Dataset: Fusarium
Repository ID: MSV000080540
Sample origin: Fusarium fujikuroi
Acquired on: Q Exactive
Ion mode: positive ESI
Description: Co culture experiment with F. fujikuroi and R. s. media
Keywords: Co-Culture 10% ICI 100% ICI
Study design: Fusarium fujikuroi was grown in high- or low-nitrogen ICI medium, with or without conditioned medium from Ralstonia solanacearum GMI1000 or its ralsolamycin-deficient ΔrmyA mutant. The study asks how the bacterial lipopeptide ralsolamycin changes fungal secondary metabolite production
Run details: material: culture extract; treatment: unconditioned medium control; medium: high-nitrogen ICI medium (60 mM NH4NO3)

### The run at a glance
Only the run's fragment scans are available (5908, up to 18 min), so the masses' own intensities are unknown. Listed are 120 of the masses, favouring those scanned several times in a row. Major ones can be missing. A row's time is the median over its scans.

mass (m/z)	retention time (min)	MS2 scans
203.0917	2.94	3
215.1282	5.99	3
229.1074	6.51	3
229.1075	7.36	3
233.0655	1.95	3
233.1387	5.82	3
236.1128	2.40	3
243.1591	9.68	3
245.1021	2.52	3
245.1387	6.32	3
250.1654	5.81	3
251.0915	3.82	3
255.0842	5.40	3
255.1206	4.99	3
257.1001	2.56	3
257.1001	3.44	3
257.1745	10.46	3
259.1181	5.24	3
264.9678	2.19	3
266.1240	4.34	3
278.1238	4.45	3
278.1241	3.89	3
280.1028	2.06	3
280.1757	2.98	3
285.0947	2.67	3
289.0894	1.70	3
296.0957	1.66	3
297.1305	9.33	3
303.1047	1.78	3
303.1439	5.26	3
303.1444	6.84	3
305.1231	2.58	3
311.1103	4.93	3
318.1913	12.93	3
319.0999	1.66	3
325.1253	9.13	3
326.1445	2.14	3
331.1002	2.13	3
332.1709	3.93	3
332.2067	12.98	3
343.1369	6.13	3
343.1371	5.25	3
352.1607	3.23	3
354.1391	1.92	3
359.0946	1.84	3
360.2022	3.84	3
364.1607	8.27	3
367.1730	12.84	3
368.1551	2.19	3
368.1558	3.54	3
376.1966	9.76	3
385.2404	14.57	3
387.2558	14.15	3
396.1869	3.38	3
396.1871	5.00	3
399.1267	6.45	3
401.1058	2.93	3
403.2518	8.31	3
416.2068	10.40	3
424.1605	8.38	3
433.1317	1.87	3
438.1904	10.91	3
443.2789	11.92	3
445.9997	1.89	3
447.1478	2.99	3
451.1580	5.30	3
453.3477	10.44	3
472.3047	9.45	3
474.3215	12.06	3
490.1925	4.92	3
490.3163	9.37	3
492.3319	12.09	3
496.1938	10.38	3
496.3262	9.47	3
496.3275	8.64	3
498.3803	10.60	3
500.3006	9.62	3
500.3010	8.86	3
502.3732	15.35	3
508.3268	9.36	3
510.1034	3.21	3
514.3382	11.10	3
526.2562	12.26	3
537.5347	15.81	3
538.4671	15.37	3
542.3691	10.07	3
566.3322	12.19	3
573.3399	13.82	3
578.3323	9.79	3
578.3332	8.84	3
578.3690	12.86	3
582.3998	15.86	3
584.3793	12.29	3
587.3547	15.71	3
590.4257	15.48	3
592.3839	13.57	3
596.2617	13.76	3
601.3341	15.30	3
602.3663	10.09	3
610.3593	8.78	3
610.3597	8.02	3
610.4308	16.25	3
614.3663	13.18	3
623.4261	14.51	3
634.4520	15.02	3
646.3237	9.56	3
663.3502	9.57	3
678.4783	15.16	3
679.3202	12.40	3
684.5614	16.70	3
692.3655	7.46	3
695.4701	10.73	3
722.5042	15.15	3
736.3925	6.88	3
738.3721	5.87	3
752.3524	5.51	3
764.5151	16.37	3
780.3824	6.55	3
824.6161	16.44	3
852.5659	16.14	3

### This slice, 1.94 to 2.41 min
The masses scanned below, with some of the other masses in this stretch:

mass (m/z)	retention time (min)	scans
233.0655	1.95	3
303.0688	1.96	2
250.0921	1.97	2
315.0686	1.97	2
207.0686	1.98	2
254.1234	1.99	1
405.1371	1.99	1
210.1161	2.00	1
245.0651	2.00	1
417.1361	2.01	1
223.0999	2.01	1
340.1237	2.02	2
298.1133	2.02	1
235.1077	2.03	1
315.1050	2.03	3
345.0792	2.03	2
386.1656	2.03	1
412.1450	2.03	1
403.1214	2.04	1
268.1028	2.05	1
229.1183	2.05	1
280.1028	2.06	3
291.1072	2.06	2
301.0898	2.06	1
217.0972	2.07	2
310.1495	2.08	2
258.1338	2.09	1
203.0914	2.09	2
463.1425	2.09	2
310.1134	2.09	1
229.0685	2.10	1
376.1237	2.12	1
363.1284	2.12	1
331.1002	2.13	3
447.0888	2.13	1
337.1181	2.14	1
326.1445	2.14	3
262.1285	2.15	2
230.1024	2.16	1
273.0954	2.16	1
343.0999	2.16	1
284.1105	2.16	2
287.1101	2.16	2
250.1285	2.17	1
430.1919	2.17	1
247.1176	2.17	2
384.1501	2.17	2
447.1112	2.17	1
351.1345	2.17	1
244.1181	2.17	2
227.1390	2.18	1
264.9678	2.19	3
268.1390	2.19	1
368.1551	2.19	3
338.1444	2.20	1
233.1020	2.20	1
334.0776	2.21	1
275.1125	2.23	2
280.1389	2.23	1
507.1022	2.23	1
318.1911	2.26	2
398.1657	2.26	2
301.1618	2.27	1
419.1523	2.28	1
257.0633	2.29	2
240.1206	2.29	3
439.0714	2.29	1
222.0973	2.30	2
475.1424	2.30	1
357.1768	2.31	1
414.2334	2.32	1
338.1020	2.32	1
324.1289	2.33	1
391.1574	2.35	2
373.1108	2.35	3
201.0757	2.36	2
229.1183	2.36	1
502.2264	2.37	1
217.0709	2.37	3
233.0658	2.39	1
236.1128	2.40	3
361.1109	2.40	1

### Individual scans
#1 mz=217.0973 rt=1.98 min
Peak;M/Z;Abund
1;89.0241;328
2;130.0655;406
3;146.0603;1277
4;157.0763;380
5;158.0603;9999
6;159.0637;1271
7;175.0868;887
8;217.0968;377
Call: Ion formula C12H13N2O2+; adduct and structure open.
Candidates, with the chance of each: 17% Bacilsubteramide A, CC(=O)NCCC1(O)C(=O)Nc2ccccc21 as [M+H-H2O]+; 3% CC(=O)NCC=C1C(=O)Nc2ccccc21 as [M+H]+ (in silico); 80% none of these
Peak assignments: 217.0968 = C12H13N2O2+ precursor; 175.0868 = C10H11N2O+ (loss of C2H2O); 158.0603 = C10H8NO+ (loss of C2H5NO); 146.0603 = C9H8NO+ (loss of C3H5NO); 130.0655 = C9H8N+ (loss of C3H5NO2)

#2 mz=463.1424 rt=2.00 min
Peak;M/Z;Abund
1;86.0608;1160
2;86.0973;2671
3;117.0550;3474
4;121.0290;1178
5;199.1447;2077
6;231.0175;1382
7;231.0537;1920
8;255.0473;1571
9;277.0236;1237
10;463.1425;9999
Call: Ranked ion formulas (unconfirmed): C15H31N2O10S2+, score 0.14. Low-mass fragments fit 117.0550 C5H9O3+, 86.0973 C5H12N+, 86.0608 C4H8NO+. Often a marker: 86.0973 (leucine or isoleucine immonium); isomers are possible.

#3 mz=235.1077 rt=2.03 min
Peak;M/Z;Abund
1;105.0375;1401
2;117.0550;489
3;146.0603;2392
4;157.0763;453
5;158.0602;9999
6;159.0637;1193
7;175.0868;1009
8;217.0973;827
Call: [M+H]+ of C12H14N2O3; best candidate, uncertain: Bacilsubteramide A, CC(=O)NCCC1(O)C(=O)Nc2ccccc21.
Candidates for C12H14N2O3 [M+H]+, with the chance of each: 69% Bacilsubteramide A, CC(=O)NCCC1(O)C(=O)Nc2ccccc21; 31% none of these
Peak assignments: 217.0973 = C12H13N2O2+ (loss of H2O); 175.0868 = C10H11N2O+ (loss of C2H4O2); 158.0602 = C10H8NO+ (loss of C2H7NO2); 157.0763 = C10H9N2+ (loss of C2H6O3); 146.0603 = C9H8NO+ (loss of C3H7NO2); 117.0550 = C5H9O3+ (loss of C7H6N2)

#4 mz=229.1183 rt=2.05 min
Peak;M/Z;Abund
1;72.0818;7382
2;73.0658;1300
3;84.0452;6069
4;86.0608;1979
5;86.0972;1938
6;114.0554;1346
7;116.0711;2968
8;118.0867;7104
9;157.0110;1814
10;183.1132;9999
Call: Ion C10H17N2O4+, likely [M+H]+ of C10H16N2O4; structure open. Likely class: Carboxylic acids and derivatives.
Candidates for C10H16N2O4 [M+H]+, with the chance of each: 14% Pyroglutamylvaline, CC(C)C(NC(=O)C1CCC(=O)N1)C(=O)O; 86% none of these
Peak assignments: 183.1132 = C9H15N2O2+ (loss of CH2O2); 118.0867 = C5H12NO2+ (loss of C5H5NO2); 116.0711 = C5H10NO2+ (loss of C5H7NO2); 114.0554 = C5H8NO2+ (loss of C5H9NO2); 86.0972 = C5H12N+ (loss of C5H5NO4); 86.0608 = C4H8NO+ (loss of C6H9NO3); 84.0452 = C4H6NO+ (loss of C6H11NO3); 73.0658 = C4H9O+ (loss of C6H8N2O3); 72.0818 = C4H10N+ (loss of C6H7NO4)

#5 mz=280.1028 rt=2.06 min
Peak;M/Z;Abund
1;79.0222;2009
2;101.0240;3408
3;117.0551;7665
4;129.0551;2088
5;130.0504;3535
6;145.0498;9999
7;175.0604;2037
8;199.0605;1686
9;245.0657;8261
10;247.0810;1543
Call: Best ion formula, uncertain: C10H18NO8+.
Peak assignments: 245.0657 = C10H13O7+ (loss of H2O + NH3); 199.0605 = C9H11O5+; 175.0604 = C7H11O5+ (loss of C3H7NO3); 145.0498 = C6H9O4+ (loss of C4H9NO4); 129.0551 = C6H9O3+ (loss of C4H9NO5); 117.0551 = C5H9O3+ (loss of C5H9NO5); 101.0240 = C4H5O3+ (loss of C6H13NO5)

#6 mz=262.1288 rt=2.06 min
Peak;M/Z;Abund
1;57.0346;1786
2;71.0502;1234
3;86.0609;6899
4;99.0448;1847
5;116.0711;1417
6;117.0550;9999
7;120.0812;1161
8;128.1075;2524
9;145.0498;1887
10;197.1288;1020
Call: Best ion formula, uncertain: C11H20NO6+.
Peak assignments: 145.0498 = C6H9O4+ (loss of C5H11NO2); 117.0550 = C5H9O3+ (loss of C6H11NO3); 99.0448 = C5H7O2+ (loss of C6H13NO4); 71.0502 = C4H7O+ (loss of C7H13NO5); 57.0346 = C3H5O+

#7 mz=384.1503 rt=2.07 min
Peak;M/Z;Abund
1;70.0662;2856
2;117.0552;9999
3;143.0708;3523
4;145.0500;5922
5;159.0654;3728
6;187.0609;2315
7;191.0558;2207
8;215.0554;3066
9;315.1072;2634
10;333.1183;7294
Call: Ion formula C14H26NO11+; adduct and structure open.
Peak assignments: 191.0558 = C7H11O6+ (loss of C7H15NO5); 187.0609 = C8H11O5+ (loss of C6H15NO6); 159.0654 = C7H11O4+; 145.0500 = C6H9O4+; 117.0552 = C5H9O3+

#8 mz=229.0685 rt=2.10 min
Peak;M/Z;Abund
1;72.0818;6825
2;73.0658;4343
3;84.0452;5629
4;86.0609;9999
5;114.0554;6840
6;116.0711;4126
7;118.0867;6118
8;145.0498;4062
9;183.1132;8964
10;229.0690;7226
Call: Low-mass fragments fit 86.0609 C4H8NO+, 84.0452 C4H6NO+, 73.0658 C4H9O+. Often a marker: 84.0452 (glutamate or glutamine fragment); isomers are possible.

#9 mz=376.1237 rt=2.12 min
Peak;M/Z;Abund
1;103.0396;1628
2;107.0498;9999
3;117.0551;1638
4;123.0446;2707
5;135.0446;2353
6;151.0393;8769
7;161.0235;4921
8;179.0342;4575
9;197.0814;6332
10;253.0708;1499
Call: Precursor ion composition C15H22NO10+; no structure assigned.
Peak assignments: 253.0708 = C12H13O6+ (loss of C3H9NO4); 197.0814 = C10H13O4+ (loss of C5H9NO6); 179.0342 = C9H7O4+ (loss of C6H15NO6); 161.0235 = C9H5O3+; 151.0393 = C8H7O3+; 135.0446 = C8H7O2+; 123.0446 = C7H7O2+; 117.0551 = C5H9O3+; 107.0498 = C7H7O+; 103.0396 = C4H7O3+

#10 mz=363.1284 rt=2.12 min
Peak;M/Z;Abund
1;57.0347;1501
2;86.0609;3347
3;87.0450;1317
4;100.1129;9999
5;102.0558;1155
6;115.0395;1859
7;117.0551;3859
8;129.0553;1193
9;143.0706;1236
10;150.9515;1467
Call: Low-mass fragments fit 129.0553 C6H9O3+, 117.0551 C5H9O3+, 115.0395 C5H7O3+, 102.0558 C4H8NO2+, 100.1129 C6H14N+, 87.0450 C4H7O2+, 86.0609 C4H8NO+.

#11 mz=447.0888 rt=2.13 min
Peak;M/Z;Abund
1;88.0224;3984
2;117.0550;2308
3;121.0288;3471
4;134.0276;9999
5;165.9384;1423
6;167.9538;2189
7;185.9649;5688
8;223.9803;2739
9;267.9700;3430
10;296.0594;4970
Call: Low-mass fragments fit 117.0550 C5H9O3+.

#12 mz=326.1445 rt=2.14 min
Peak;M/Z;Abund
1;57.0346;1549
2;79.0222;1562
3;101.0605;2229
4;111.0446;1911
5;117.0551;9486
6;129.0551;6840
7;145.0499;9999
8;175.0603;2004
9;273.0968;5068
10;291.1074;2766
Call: Ion C12H24NO9+, likely [M+NH4]+ of C12H20O9; structure open.
Peak assignments: 291.1074 = C12H19O8+ (loss of H2O + NH3); 273.0968 = C12H17O7+ (loss of 2 H2O + NH3); 175.0603 = C7H11O5+ (loss of C5H13NO4); 145.0499 = C6H9O4+ (loss of C6H15NO5); 129.0551 = C6H9O3+ (loss of C6H15NO6); 117.0551 = C5H9O3+; 111.0446 = C6H7O2+; 101.0605 = C5H9O2+; 57.0346 = C3H5O+

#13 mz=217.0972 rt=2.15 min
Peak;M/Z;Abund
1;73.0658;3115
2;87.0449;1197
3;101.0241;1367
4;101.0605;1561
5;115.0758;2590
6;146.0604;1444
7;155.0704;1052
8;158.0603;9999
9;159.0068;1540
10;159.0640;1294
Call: Elutes with scan 3, and the two masses fit one molecule, C12H14N2O3, as [M+H]+ there and [M+H-H2O]+ here. The ion is then C12H13N2O2+.
Peak assignments: 158.0603 = C10H8NO+ (loss of C2H5NO); 146.0604 = C9H8NO+ (loss of C3H5NO); 101.0605 = C5H9O2+ (loss of C7H4N2); 87.0449 = C4H7O2+ (loss of C8H6N2); 73.0658 = C4H9O+ (loss of C8H4N2O)

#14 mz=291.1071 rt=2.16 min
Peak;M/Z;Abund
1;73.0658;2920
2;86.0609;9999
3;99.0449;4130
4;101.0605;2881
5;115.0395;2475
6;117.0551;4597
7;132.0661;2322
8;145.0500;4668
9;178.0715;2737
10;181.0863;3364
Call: Comes out with scan 12, and the two masses fit one molecule, C12H20O9, as [M+NH4]+ there and [M+H-H2O]+ here. So this ion is probably C12H19O8+.
Peak assignments: 181.0863 = C10H13O3+ (loss of C2H6O5); 145.0500 = C6H9O4+ (loss of C6H10O4); 117.0551 = C5H9O3+ (loss of C7H10O5); 115.0395 = C5H7O3+ (loss of C7H12O5); 101.0605 = C5H9O2+ (loss of C7H10O6); 99.0449 = C5H7O2+ (loss of C7H12O6); 73.0658 = C4H9O+

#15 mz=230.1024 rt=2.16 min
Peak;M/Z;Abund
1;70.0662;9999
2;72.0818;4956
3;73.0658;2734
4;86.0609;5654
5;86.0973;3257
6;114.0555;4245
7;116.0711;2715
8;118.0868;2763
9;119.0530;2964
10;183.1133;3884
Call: Ion C10H16NO5+, likely [M+H]+ of C10H15NO5; structure open. Likely class: Carboxylic acids and derivatives.
Peak assignments: 118.0868 = C5H12NO2+ (loss of C5H4O3); 116.0711 = C5H10NO2+ (loss of C5H6O3); 114.0555 = C5H8NO2+ (loss of C5H8O3); 86.0973 = C5H12N+ (loss of C5H4O5); 86.0609 = C4H8NO+ (loss of C6H8O4); 73.0658 = C4H9O+ (loss of C6H7NO4); 72.0818 = C4H10N+ (loss of C6H6O5); 70.0662 = C4H8N+ (loss of C6H8O5)

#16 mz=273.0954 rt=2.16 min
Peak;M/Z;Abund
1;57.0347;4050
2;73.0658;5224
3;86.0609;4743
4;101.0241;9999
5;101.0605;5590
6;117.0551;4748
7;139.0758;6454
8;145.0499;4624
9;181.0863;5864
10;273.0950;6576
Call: Low-mass fragments fit 117.0551 C5H9O3+, 101.0605 C5H9O2+, 101.0241 C4H5O3+, 86.0609 C4H8NO+, 73.0658 C4H9O+.

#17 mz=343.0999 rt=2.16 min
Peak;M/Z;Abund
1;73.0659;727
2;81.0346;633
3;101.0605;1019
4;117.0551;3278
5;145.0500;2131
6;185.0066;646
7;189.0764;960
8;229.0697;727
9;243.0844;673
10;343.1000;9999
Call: Best ion formula, uncertain: C13H20NaO9+. This ion alone may not settle the call.
Peak assignments: 343.1000 = C13H20NaO9+ precursor; 243.0844 = C9H16NaO6+ (loss of C4H4O3); 229.0697 = C8H14NaO6+ (loss of C5H6O3); 189.0764 = C8H13O5+ (loss of C5H7NaO4); 185.0066 = C5H6NaO6+ (loss of C8H14O3); 145.0500 = C6H9O4+ (loss of C7H11NaO5); 117.0551 = C5H9O3+; 101.0605 = C5H9O2+; 81.0346 = C5H5O+; 73.0659 = C4H9O+

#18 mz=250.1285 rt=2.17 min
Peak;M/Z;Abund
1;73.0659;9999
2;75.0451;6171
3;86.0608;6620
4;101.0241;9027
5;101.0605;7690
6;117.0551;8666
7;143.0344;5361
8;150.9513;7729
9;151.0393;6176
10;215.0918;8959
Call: Best ion formula, uncertain: C10H20NO6+.
Peak assignments: 215.0918 = C10H15O5+ (loss of H2O + NH3); 151.0393 = C8H7O3+; 117.0551 = C5H9O3+ (loss of C5H11NO3); 101.0605 = C5H9O2+ (loss of C5H11NO4); 101.0241 = C4H5O3+ (loss of C6H15NO3); 75.0451 = C3H7O2+ (loss of C7H13NO4); 73.0659 = C4H9O+ (loss of C6H11NO5)

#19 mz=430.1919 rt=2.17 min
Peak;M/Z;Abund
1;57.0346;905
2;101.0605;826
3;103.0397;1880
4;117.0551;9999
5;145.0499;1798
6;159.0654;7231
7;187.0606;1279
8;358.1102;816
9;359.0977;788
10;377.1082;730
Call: Ion C16H32NO12+, likely [M+NH4]+ of C16H28O12; structure open.
Peak assignments: 187.0606 = C8H11O5+; 159.0654 = C7H11O4+; 145.0499 = C6H9O4+; 117.0551 = C5H9O3+; 103.0397 = C4H7O3+; 101.0605 = C5H9O2+; 57.0346 = C3H5O+

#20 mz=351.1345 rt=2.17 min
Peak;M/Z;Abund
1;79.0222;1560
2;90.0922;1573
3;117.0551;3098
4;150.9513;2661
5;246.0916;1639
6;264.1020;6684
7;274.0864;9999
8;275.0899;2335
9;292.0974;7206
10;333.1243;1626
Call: Ranked ion formulas (unconfirmed): C20H19N2O4+, score 0.65. Top candidate: [M+H]+ of C20H18N2O4. Under C20H19N2O4+: fragments: 333.1243 C20H17N2O3+, 292.0974 C18H14NO3+, 274.0864 C18H12NO2+, 264.1020 C17H14NO2+, 246.0916 C17H12NO+, 117.0551 C5H9O3+. Mass differences fit H2O to 333.1243.

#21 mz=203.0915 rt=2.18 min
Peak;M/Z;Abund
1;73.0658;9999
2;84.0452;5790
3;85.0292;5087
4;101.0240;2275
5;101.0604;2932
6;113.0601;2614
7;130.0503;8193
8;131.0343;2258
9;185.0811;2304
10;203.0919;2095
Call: Best ion formula, uncertain: C9H15O5+. This ion alone may not settle the call.
Peak assignments: 203.0919 = C9H15O5+ precursor; 185.0811 = C9H13O4+ (loss of H2O); 131.0343 = C5H7O4+ (loss of C4H8O); 113.0601 = C6H9O2+ (loss of C3H6O3); 101.0604 = C5H9O2+ (loss of C4H6O3); 101.0240 = C4H5O3+ (loss of C5H10O2); 85.0292 = C4H5O2+ (loss of C5H10O3); 73.0658 = C4H9O+ (loss of C5H6O4)

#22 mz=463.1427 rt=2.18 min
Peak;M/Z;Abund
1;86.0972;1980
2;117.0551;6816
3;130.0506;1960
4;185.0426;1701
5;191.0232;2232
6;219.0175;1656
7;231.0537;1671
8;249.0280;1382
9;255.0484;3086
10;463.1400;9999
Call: Low-mass fragments fit 130.0506 C5H8NO3+, 117.0551 C5H9O3+, 86.0972 C5H12N+. Often a marker: 86.0972 (leucine or isoleucine immonium); isomers are possible.

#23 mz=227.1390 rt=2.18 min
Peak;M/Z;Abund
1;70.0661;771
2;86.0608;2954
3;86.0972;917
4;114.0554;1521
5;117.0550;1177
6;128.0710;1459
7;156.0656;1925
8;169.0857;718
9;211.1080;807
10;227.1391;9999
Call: Ion C11H19N2O3+, likely [M+H]+ of C11H18N2O3; structure open. Likely class: Carboxylic acids and derivatives.
Peak assignments: 227.1391 = C11H19N2O3+ precursor; 211.1080 = C10H15N2O3+ (loss of CH4); 169.0857 = C9H13O3+ (loss of C2H6N2); 156.0656 = C7H10NO3+ (loss of C4H9N); 128.0710 = C6H10NO2+ (loss of C5H9NO); 117.0550 = C5H9O3+ (loss of C6H10N2); 114.0554 = C5H8NO2+ (loss of C6H11NO); 86.0972 = C5H12N+ (loss of C6H7NO3); 86.0608 = C4H8NO+ (loss of C7H11NO2); 70.0661 = C4H8N+ (loss of C7H11NO3)

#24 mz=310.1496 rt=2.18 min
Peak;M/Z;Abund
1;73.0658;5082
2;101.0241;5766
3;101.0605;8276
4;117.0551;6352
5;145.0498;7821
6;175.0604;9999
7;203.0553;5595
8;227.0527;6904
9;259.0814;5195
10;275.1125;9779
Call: Ion C12H24NO8+, likely [M+NH4]+ of C12H20O8; structure open.
Peak assignments: 275.1125 = C12H19O7+ (loss of H2O + NH3); 175.0604 = C7H11O5+ (loss of C5H13NO3); 145.0498 = C6H9O4+ (loss of C6H15NO4); 117.0551 = C5H9O3+ (loss of C7H15NO5); 101.0605 = C5H9O2+; 101.0241 = C4H5O3+; 73.0658 = C4H9O+

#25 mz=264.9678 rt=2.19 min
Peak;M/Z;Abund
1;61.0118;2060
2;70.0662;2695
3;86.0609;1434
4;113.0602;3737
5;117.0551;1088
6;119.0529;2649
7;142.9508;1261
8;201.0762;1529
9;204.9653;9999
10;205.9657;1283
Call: No annotation.

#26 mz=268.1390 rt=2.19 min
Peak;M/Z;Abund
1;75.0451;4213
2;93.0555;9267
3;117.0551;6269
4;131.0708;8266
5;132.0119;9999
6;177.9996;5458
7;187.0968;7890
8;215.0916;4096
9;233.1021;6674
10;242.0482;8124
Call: Ion formula C10H22NO7+; adduct and structure open.
Peak assignments: 233.1021 = C10H17O6+ (loss of H2O + NH3); 215.0916 = C10H15O5+ (loss of 2 H2O + NH3); 187.0968 = C9H15O4+; 131.0708 = C6H11O3+ (loss of C4H11NO4); 117.0551 = C5H9O3+ (loss of C5H13NO4); 93.0555 = C3H9O3+ (loss of C7H13NO4); 75.0451 = C3H7O2+ (loss of C7H15NO5)

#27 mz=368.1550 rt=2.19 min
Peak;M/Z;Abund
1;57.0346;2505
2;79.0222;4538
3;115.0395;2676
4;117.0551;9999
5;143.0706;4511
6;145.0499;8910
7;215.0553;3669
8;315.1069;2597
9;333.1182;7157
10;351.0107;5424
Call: Best ion formula, uncertain: C14H26NO10+.
Peak assignments: 333.1182 = C14H21O9+ (loss of H2O + NH3); 315.1069 = C14H19O8+ (loss of 2 H2O + NH3); 145.0499 = C6H9O4+; 117.0551 = C5H9O3+; 115.0395 = C5H7O3+; 57.0346 = C3H5O+

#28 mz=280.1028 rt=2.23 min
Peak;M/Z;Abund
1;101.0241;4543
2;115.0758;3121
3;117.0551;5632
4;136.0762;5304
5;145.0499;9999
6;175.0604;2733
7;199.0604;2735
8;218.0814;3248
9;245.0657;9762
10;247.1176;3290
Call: Best ion formula, uncertain: C10H18NO8+.
Peak assignments: 245.0657 = C10H13O7+ (loss of H2O + NH3); 199.0604 = C9H11O5+; 175.0604 = C7H11O5+ (loss of C3H7NO3); 145.0499 = C6H9O4+ (loss of C4H9NO4); 117.0551 = C5H9O3+ (loss of C5H9NO5); 115.0758 = C6H11O2+ (loss of C4H7NO6); 101.0241 = C4H5O3+ (loss of C6H13NO5)

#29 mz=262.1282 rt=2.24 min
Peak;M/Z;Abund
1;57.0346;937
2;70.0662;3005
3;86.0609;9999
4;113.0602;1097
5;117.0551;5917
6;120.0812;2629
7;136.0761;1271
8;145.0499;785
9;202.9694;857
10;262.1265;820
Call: Ion formula C11H20NO6+; adduct and structure open.
Peak assignments: 262.1265 = C11H20NO6+ precursor; 145.0499 = C6H9O4+ (loss of C5H11NO2); 136.0761 = C8H10NO+; 120.0812 = C8H10N+; 117.0551 = C5H9O3+ (loss of C6H11NO3); 113.0602 = C6H9O2+ (loss of C5H11NO4); 86.0609 = C4H8NO+ (loss of C7H12O5); 70.0662 = C4H8N+ (loss of C7H12O6); 57.0346 = C3H5O+

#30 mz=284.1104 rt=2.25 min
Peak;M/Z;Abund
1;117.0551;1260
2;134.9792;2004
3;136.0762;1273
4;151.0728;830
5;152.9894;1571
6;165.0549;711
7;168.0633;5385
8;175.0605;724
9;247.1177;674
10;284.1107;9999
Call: Ion formula C11H19NNaO6+; adduct and structure open. This ion alone may not settle the call.
Peak assignments: 284.1107 = C11H19NNaO6+ precursor; 247.1177 = C11H19O6+ (loss of NNa); 175.0605 = C7H11O5+ (loss of C4H8NNaO); 168.0633 = C6H11NNaO3+ (loss of C5H8O3); 165.0549 = C9H9O3+; 151.0728 = C7H12NaO2+ (loss of C4H7NO4); 136.0762 = C8H10NO+; 117.0551 = C5H9O3+ (loss of C6H10NNaO3)

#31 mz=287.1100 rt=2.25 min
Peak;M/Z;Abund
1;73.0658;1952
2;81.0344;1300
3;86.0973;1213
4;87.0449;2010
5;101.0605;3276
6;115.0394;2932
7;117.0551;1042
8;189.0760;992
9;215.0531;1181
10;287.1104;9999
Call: Low-mass fragments fit 117.0551 C5H9O3+, 115.0394 C5H7O3+, 101.0605 C5H9O2+, 87.0449 C4H7O2+, 86.0973 C5H12N+, 81.0344 C5H5O+, 73.0658 C4H9O+. Often a marker: 86.0973 (leucine or isoleucine immonium); isomers are possible.

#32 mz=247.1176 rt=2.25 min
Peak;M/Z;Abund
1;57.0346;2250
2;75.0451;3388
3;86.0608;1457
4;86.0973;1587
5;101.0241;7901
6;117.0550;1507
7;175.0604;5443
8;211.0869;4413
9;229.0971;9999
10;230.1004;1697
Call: Low-mass fragments fit 117.0550 C5H9O3+, 101.0241 C4H5O3+, 86.0973 C5H12N+, 86.0608 C4H8NO+, 75.0451 C3H7O2+, 57.0346 C3H5O+. Often a marker: 86.0973 (leucine or isoleucine immonium); isomers are possible.

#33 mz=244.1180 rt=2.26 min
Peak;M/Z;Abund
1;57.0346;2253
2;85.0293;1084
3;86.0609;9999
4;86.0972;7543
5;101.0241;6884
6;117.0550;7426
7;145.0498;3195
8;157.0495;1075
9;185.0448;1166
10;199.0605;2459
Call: Best ion formula, uncertain: C11H18NO5+.
Peak assignments: 199.0605 = C9H11O5+ (loss of C2H7N); 185.0448 = C8H9O5+ (loss of C3H9N); 157.0495 = C7H9O4+ (loss of C4H9NO); 145.0498 = C6H9O4+ (loss of C5H9NO); 117.0550 = C5H9O3+ (loss of C6H9NO2); 101.0241 = C4H5O3+ (loss of C7H13NO2); 86.0972 = C5H12N+ (loss of C6H6O5); 86.0609 = C4H8NO+ (loss of C7H10O4); 85.0293 = C4H5O2+ (loss of C7H13NO3); 57.0346 = C3H5O+ (loss of C8H13NO4)

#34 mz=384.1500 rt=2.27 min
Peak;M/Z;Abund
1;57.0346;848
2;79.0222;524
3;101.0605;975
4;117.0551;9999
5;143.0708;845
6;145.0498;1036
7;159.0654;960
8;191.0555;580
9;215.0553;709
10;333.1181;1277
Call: Ion C14H26NO11+, likely [M+NH4]+ of C14H22O11; structure open.
Peak assignments: 191.0555 = C7H11O6+ (loss of C7H15NO5); 159.0654 = C7H11O4+; 145.0498 = C6H9O4+; 117.0551 = C5H9O3+; 101.0605 = C5H9O2+; 57.0346 = C3H5O+

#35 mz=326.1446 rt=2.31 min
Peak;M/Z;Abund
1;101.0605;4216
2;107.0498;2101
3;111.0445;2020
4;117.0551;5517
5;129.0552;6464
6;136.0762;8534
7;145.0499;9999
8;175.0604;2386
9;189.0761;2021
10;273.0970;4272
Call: Ion formula C12H24NO9+; adduct and structure open.
Peak assignments: 273.0970 = C12H17O7+ (loss of 2 H2O + NH3); 189.0761 = C8H13O5+ (loss of C4H11NO4); 175.0604 = C7H11O5+ (loss of C5H13NO4); 145.0499 = C6H9O4+ (loss of C6H15NO5); 129.0552 = C6H9O3+ (loss of C6H15NO6); 117.0551 = C5H9O3+; 111.0445 = C6H7O2+; 107.0498 = C7H7O+; 101.0605 = C5H9O2+

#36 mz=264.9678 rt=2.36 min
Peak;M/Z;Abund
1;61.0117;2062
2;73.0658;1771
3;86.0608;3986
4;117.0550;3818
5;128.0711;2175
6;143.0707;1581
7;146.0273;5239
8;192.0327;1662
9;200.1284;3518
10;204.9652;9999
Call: Unknown.

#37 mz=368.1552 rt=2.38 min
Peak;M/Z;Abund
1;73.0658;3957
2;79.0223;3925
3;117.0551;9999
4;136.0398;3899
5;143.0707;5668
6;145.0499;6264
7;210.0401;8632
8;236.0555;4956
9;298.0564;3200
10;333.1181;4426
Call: Best ion formula, uncertain: C14H26NO10+. A better scan would help confirm this.
Peak assignments: 333.1181 = C14H21O9+ (loss of H2O + NH3); 236.0555 = C11H10NO5+; 145.0499 = C6H9O4+; 117.0551 = C5H9O3+; 73.0658 = C4H9O+

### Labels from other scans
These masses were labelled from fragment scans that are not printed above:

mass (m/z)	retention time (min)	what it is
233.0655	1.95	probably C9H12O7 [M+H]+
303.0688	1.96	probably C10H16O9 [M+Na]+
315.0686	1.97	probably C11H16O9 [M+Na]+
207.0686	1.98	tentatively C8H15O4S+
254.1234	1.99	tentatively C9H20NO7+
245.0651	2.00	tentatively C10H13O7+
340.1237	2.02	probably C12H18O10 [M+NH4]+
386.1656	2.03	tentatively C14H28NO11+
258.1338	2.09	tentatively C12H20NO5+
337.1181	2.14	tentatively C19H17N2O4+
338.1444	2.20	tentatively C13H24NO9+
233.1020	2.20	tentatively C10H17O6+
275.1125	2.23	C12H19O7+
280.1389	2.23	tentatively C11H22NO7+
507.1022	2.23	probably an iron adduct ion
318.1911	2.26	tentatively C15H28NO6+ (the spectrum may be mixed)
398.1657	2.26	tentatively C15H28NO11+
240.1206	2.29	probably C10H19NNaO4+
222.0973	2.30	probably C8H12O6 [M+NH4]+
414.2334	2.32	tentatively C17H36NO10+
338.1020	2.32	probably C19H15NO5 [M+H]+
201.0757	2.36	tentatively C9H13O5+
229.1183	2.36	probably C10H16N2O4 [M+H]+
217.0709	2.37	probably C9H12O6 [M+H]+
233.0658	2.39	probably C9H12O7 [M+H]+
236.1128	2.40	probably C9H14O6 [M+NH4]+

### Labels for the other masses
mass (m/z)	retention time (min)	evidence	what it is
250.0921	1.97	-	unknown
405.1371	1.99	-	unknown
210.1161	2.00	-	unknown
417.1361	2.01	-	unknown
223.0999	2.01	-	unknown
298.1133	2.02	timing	probably [M+NH4]+ of the molecule that gives 303.0688 (C10H16O9)
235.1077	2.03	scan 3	tentatively Bacilsubteramide A, C12H14N2O3 [M+H]+
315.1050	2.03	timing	probably [M+Na]+ of the molecule that gives 310.1495 (C12H20O8)
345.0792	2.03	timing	probably [M+Na]+ of the molecule that gives 340.1237 (C12H18O10)
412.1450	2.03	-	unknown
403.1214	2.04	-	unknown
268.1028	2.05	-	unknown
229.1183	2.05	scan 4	probably C10H16N2O4 [M+H]+
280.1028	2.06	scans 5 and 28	tentatively C10H18NO8+
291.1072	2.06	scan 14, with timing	probably [M+H-H2O]+ of the molecule that gives 326.1445 (C12H20O9)
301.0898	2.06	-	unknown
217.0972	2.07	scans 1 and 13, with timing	probably [M+H-H2O]+ of the molecule that gives 235.1077 (tentatively Bacilsubteramide A)
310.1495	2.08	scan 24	probably C12H20O8 [M+NH4]+
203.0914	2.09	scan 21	tentatively C9H15O5+
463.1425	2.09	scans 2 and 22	unknown
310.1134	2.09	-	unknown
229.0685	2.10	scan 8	unknown
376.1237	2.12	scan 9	C15H22NO10+
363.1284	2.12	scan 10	unknown
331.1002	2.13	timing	probably [M+Na]+ of the molecule that gives 326.1445 (C12H20O9)
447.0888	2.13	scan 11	unknown
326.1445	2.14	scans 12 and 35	probably C12H20O9 [M+NH4]+
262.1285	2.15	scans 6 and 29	tentatively C11H20NO6+
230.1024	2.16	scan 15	probably C10H15NO5 [M+H]+
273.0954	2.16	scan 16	unknown
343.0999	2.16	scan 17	tentatively C13H20NaO9+
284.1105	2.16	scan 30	probably C11H19NNaO6+
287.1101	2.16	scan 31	unknown
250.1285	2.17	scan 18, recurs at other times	tentatively C10H20NO6+ (perhaps background, or a peak's tail)
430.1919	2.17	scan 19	probably C16H28O12 [M+NH4]+
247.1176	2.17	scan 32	unknown
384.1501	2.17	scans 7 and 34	probably C14H22O11 [M+NH4]+
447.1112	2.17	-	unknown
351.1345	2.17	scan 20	unknown
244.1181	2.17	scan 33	tentatively C11H18NO5+
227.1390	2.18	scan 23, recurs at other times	probably C11H18N2O3 [M+H]+ (perhaps background, or a peak's tail)
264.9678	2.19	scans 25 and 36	unknown
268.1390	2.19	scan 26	C10H22NO7+
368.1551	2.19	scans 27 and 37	tentatively C14H26NO10+
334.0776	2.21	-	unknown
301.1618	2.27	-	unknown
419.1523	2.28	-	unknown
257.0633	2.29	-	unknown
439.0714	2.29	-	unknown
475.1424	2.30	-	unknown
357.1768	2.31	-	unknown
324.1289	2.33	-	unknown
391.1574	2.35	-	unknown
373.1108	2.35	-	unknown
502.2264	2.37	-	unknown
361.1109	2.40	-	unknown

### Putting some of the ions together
- At 1.96 min, 2 masses probably come from one molecule, C10H16O9: 303.0688 [M+Na]+ and 298.1133 [M+NH4]+.
- At 2.02 min, 2 masses probably come from one molecule, C12H18O10: 340.1237 [M+NH4]+ and 345.0792 [M+Na]+.
- At 2.03 min, 2 masses probably come from one molecule, tentatively Bacilsubteramide A (C12H14N2O3): 235.1077 [M+H]+ and 217.0972 [M+H-H2O]+.
- At 2.08 min, 2 masses probably come from one molecule, C12H20O8: 310.1495 [M+NH4]+ and 315.1050 [M+Na]+.
- At 2.14 min, 3 masses probably come from one molecule, C12H20O9: 326.1445 [M+NH4]+, 331.1002 [M+Na]+ and 291.1072 [M+H-H2O]+.